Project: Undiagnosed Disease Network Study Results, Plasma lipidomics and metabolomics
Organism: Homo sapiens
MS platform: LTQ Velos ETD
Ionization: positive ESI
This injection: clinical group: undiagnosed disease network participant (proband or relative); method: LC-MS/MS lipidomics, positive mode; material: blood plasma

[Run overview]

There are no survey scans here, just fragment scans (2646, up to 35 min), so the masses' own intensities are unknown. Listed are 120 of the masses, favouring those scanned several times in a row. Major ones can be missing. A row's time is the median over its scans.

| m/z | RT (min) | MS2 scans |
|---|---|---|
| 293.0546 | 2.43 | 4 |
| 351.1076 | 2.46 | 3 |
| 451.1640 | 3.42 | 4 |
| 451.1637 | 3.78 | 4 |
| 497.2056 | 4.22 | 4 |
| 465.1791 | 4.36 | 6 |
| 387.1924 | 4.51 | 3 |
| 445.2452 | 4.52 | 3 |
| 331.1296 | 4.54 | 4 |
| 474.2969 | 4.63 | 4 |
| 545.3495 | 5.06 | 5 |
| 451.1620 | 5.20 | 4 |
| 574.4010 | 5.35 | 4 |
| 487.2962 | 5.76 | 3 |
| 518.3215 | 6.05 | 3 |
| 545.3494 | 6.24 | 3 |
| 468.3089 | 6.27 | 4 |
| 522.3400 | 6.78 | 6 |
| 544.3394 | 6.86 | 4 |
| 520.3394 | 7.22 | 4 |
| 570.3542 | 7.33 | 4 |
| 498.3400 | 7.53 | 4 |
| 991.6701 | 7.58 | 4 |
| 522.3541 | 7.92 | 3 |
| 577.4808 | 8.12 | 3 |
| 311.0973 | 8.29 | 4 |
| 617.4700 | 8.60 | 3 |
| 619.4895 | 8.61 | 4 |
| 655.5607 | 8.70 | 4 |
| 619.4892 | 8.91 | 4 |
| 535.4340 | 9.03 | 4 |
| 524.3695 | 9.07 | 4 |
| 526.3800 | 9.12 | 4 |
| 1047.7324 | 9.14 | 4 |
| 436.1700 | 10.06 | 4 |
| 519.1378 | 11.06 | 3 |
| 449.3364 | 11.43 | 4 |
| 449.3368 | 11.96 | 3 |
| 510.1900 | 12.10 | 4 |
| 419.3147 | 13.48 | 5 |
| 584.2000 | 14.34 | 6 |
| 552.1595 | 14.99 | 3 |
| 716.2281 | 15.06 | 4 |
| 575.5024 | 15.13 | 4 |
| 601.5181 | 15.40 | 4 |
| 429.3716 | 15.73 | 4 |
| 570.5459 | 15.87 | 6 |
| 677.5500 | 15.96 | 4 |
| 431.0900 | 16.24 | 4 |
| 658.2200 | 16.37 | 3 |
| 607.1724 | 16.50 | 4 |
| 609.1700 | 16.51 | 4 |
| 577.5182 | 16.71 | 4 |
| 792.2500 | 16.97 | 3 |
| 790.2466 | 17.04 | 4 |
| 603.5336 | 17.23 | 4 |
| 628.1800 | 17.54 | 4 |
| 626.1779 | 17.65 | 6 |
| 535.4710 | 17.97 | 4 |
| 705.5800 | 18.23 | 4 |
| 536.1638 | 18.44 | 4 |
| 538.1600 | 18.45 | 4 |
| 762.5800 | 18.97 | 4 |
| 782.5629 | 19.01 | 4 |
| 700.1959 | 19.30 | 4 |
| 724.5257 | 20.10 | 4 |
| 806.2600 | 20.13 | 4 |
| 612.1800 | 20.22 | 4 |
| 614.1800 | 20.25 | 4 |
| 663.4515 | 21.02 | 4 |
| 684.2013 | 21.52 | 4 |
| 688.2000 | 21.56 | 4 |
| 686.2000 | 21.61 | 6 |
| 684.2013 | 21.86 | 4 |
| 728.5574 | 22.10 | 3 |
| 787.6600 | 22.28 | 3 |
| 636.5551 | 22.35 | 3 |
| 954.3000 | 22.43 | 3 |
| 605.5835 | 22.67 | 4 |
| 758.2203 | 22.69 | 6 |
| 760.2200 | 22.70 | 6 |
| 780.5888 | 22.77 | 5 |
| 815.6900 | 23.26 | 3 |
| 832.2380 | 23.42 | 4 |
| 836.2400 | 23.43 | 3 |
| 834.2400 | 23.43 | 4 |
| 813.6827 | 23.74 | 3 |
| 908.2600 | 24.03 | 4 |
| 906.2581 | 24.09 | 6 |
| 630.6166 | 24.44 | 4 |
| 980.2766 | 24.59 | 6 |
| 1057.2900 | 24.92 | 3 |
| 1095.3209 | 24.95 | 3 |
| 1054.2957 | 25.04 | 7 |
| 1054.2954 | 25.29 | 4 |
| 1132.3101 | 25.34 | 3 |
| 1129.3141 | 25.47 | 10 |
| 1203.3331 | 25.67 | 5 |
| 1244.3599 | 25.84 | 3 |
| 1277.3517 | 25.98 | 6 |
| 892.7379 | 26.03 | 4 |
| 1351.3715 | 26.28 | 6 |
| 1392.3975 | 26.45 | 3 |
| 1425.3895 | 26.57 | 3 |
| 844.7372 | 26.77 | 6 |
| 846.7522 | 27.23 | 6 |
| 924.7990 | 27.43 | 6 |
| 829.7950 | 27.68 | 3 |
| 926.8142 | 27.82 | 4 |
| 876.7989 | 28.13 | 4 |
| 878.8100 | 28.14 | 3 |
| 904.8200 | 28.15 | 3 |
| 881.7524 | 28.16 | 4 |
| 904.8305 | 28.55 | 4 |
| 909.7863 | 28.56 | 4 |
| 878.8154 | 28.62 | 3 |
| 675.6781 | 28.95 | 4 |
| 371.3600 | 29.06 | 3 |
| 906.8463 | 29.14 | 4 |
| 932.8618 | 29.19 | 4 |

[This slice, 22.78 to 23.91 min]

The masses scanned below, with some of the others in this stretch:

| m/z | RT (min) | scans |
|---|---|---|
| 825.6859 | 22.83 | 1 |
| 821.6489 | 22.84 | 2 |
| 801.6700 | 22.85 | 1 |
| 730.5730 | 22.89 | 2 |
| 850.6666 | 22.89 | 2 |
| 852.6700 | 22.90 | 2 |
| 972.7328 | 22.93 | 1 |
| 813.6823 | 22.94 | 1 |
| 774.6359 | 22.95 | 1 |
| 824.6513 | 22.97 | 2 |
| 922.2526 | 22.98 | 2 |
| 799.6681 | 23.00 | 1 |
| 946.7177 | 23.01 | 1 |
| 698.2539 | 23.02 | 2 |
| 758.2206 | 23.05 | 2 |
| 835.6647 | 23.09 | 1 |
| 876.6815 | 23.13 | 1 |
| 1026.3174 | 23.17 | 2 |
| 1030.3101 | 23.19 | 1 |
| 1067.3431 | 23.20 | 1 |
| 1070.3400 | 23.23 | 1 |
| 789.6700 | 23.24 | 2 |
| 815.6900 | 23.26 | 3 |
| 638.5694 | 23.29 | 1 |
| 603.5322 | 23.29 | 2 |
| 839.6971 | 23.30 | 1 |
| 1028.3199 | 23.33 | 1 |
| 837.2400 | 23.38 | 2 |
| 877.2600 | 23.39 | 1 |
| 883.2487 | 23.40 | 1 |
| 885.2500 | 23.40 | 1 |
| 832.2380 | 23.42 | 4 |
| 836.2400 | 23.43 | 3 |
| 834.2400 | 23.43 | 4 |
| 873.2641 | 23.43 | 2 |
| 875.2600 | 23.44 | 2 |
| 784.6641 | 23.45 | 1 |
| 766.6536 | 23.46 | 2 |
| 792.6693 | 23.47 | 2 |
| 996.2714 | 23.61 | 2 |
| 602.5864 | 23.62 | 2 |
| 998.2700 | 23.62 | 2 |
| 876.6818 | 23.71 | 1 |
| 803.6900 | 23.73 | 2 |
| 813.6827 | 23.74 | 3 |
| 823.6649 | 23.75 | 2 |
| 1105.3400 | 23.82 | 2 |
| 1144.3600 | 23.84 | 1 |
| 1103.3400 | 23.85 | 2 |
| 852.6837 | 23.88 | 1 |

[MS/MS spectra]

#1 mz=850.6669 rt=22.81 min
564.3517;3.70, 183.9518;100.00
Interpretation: Tentative composition C50H93NO7P+. This scan alone may not settle the call. Some main peaks are unassigned, so the spectrum may be mixed.

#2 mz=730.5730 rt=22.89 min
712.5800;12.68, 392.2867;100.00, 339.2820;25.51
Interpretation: Ion formula C41H81NO7P+; adduct and structure open.

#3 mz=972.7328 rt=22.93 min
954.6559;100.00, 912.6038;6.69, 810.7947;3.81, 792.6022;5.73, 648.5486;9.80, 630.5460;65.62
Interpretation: Ion formula C54H102NO13+; adduct and structure open. This scan alone may not settle the call. Some main peaks are unassigned, so the spectrum may be mixed.

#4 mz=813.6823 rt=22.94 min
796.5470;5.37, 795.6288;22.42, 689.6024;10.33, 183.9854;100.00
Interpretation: Ion formula C47H94N2O6P+; adduct and structure open. This scan alone may not settle the call. Some main peaks are unassigned, so the spectrum may be mixed.

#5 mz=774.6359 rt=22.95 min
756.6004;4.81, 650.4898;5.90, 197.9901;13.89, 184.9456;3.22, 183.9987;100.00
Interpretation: Tentative composition C44H89NO7P+. This scan alone may not settle the call.

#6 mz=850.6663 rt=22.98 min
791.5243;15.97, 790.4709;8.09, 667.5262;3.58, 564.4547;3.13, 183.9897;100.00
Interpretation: Tentative composition C50H93NO7P+. This scan alone may not settle the call. Some main peaks are unassigned, so the spectrum may be mixed.

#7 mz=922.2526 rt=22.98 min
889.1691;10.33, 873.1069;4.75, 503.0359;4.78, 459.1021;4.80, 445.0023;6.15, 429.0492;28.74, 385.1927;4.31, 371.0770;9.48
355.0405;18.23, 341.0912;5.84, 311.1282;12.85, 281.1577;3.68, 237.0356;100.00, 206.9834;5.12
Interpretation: Reads as siloxane background ion. This scan alone may not settle the call. (p = 0.93)

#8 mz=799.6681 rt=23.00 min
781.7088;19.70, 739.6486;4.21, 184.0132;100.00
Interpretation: Likely formula C46H91N2O6P ([M+H]+, ion C46H92N2O6P+). This scan alone may not settle the call. (p = 0.87).
Peaks:
739.6486 C44H88N2O4P+ (loss of C2H4O2)

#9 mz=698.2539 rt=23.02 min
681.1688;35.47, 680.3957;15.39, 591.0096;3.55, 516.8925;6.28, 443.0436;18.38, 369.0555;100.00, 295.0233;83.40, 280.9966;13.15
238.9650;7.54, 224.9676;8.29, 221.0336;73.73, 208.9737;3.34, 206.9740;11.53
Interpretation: Reads as siloxane background ion. This scan alone may not settle the call. (p = 0.93)

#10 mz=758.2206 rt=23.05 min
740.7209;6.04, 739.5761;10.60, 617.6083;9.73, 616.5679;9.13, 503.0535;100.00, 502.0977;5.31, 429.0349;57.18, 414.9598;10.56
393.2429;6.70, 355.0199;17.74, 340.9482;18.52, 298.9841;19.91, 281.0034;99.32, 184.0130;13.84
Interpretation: Reads as siloxane background ion. This scan alone may not settle the call. (p = 0.93)

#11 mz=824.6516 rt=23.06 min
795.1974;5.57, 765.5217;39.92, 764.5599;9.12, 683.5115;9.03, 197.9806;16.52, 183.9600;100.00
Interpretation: Tentative composition C48H91NO7P+. This scan alone may not settle the call. Some main peaks are unassigned, so the spectrum may be mixed.

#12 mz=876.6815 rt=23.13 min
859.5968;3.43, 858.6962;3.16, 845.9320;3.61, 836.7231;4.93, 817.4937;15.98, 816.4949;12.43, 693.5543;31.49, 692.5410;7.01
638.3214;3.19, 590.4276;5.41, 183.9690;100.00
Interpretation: Tentative composition C52H95NO7P+. This scan alone may not settle the call. Some main peaks are unassigned, so the spectrum may be mixed.

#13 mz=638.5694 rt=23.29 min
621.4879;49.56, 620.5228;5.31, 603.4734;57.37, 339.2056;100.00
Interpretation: Tentative composition C39H76NO5+. This scan alone may not settle the call. Some main peaks are unassigned, so the spectrum may be mixed.

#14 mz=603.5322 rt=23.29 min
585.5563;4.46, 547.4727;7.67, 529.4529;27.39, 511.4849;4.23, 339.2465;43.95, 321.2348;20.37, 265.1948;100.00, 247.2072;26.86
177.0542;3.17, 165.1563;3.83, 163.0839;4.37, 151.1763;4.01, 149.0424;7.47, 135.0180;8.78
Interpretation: Ion formula C39H71O4+; adduct and structure open. This scan alone may not settle the call.

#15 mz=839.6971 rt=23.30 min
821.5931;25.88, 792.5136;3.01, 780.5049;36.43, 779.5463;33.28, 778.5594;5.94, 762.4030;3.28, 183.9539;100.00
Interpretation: Tentative composition C49H96N2O6P+. This scan alone may not settle the call.

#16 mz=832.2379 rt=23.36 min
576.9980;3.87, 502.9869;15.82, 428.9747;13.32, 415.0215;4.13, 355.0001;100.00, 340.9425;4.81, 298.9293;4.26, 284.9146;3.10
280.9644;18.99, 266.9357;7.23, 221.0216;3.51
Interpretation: Reads as siloxane background ion. This scan alone may not settle the call. (p = 0.93)

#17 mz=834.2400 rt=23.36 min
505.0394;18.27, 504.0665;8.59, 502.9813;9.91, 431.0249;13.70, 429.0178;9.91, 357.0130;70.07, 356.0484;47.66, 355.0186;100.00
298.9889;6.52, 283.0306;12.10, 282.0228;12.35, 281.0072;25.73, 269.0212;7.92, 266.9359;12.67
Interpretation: Reads as siloxane background ion. This scan alone may not settle the call. (p = 0.93)

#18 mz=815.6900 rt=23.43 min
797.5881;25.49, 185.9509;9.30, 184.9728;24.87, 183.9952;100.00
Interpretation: Tentative composition C47H94N2O6P+. The selected precursor is its M+2 isotope peak.

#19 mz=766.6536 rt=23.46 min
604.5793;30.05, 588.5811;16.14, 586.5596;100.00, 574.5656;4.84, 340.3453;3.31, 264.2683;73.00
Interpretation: Tentative composition C46H88NO7+.

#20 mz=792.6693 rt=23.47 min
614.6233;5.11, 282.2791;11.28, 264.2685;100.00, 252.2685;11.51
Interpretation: Likely the lipid HexCer 42:2;O2 (C48H91NO8, [M+H-H2O]+). (p = 0.82).
Peaks:
252.2685 C17H34N+
264.2685 C18H34N+
282.2791 C18H36NO+
614.6233 C42H80NO+ (loss of C6H10O6)

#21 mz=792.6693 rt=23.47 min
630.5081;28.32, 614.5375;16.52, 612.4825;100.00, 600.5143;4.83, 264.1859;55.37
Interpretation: Likely the lipid HexCer 42:2;O2 (C48H91NO8, [M+H-H2O]+). This scan alone may not settle the call. (p = 0.74).
Peaks:
612.4825 C35H66NO7+ (loss of C13H24)
614.5375 C36H72NO6+ (loss of C12H18O)

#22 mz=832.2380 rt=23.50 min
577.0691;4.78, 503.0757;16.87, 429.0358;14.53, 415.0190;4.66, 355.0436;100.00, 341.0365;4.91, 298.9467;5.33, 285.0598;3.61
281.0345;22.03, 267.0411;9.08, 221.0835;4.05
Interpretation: Reads as siloxane background ion. This scan alone may not settle the call. (p = 0.93)

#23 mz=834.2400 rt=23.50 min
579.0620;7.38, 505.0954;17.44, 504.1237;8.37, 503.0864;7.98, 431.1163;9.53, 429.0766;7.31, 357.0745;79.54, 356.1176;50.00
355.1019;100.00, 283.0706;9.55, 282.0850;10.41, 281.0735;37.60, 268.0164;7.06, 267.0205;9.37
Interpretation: Reads as siloxane background ion. This scan alone may not settle the call. (p = 0.93)

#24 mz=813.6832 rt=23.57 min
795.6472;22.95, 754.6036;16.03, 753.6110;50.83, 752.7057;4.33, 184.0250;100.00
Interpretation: Tentative composition C47H94N2O6P+.

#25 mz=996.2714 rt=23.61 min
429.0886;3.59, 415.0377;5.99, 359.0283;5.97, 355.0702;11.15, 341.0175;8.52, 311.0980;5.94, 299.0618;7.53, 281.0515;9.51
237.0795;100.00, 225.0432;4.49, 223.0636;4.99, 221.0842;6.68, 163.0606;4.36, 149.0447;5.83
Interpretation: Reads as siloxane background ion. (p = 0.95)

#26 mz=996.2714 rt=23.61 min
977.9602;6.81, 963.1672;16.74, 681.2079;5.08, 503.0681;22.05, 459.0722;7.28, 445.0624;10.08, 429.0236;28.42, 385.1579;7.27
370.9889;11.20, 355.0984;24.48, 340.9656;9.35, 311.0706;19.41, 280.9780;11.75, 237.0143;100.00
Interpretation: Reads as siloxane background ion. This scan alone may not settle the call. (p = 0.93)

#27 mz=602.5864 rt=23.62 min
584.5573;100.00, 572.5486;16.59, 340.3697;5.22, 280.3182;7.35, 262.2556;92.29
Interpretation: Ion formula C40H76NO2+; adduct and structure open. This scan alone may not settle the call.

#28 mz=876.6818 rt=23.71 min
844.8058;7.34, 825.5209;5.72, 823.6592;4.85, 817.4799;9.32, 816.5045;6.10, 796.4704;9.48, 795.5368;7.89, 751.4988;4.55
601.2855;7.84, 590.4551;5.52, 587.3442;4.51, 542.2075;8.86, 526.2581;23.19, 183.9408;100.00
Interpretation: Tentative composition C52H95NO7P+. This scan alone may not settle the call. Some main peaks are unassigned, so the spectrum may be mixed.

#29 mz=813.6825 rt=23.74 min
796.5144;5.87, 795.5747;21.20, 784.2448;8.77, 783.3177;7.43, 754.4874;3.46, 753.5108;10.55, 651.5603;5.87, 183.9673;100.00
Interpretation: Tentative composition C47H94N2O6P+. This scan alone may not settle the call.

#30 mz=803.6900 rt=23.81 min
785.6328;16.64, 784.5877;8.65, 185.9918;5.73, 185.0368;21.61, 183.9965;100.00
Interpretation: Tentative composition C46H94N2O6P+. The selected precursor is its M+2 isotope peak.

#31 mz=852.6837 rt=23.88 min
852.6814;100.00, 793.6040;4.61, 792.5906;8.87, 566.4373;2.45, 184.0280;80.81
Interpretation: Tentative composition C50H95NO7P+. This scan alone may not settle the call. (p = 0.71).
Peaks:
184.0280 C8H9O3P+•
852.6814 precursor

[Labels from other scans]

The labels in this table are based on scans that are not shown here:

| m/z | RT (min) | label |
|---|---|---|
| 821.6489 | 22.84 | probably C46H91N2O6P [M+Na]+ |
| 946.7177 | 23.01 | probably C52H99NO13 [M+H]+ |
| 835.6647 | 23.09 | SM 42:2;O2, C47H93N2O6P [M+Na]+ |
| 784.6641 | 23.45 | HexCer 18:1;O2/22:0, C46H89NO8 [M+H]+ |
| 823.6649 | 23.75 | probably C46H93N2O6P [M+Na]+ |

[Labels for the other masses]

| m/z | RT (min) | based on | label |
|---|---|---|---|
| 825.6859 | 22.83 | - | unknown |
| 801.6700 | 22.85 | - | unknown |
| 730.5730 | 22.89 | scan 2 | probably C41H81NO7P+ |
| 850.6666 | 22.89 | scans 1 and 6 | tentatively C50H93NO7P+ (the spectrum may be mixed) |
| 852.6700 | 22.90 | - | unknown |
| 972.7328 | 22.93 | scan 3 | probably C54H102NO13+ (the spectrum may be mixed) |
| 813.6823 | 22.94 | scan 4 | probably C47H94N2O6P+ (the spectrum may be mixed) |
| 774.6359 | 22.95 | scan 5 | tentatively C44H89NO7P+ |
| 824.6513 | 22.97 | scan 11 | tentatively C48H91NO7P+ (the spectrum may be mixed) |
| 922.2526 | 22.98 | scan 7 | probably a siloxane background ion |
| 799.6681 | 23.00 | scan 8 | probably C46H91N2O6P [M+H]+ |
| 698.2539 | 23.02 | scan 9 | probably a siloxane background ion |
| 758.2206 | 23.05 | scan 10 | probably a siloxane background ion |
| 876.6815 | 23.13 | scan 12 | tentatively C52H95NO7P+ (the spectrum may be mixed) |
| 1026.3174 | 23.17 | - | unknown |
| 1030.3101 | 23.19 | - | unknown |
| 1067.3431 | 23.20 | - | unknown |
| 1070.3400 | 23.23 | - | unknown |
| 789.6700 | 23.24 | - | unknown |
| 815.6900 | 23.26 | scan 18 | perhaps an isotope peak of C47H94N2O6P+ |
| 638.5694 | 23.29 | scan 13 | tentatively C39H76NO5+ (the spectrum may be mixed) |
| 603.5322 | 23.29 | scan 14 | probably C39H71O4+ |
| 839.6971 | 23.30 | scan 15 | tentatively C49H96N2O6P+ |
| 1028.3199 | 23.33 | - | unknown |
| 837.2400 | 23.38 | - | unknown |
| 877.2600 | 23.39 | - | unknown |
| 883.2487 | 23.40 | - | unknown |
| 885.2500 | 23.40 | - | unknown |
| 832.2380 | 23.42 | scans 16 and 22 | probably a siloxane background ion |
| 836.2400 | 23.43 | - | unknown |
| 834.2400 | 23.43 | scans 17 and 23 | probably a siloxane background ion |
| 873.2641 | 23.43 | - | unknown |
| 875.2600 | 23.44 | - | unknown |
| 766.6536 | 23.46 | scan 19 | tentatively C46H88NO7+ |
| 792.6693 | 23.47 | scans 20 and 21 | likely HexCer 42:2;O2, C48H91NO8 [M+H-H2O]+ |
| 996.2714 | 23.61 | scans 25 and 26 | probably a siloxane background ion |
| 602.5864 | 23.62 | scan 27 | probably C40H76NO2+ |
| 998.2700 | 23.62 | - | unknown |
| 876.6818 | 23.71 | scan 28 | tentatively C52H95NO7P+ (the spectrum may be mixed) |
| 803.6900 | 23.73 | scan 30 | perhaps an isotope peak of C46H94N2O6P+ |
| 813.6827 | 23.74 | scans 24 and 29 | tentatively C47H94N2O6P+ |
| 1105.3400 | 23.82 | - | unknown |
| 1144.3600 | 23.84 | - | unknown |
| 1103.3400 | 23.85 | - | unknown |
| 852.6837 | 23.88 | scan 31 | tentatively C50H95NO7P+ |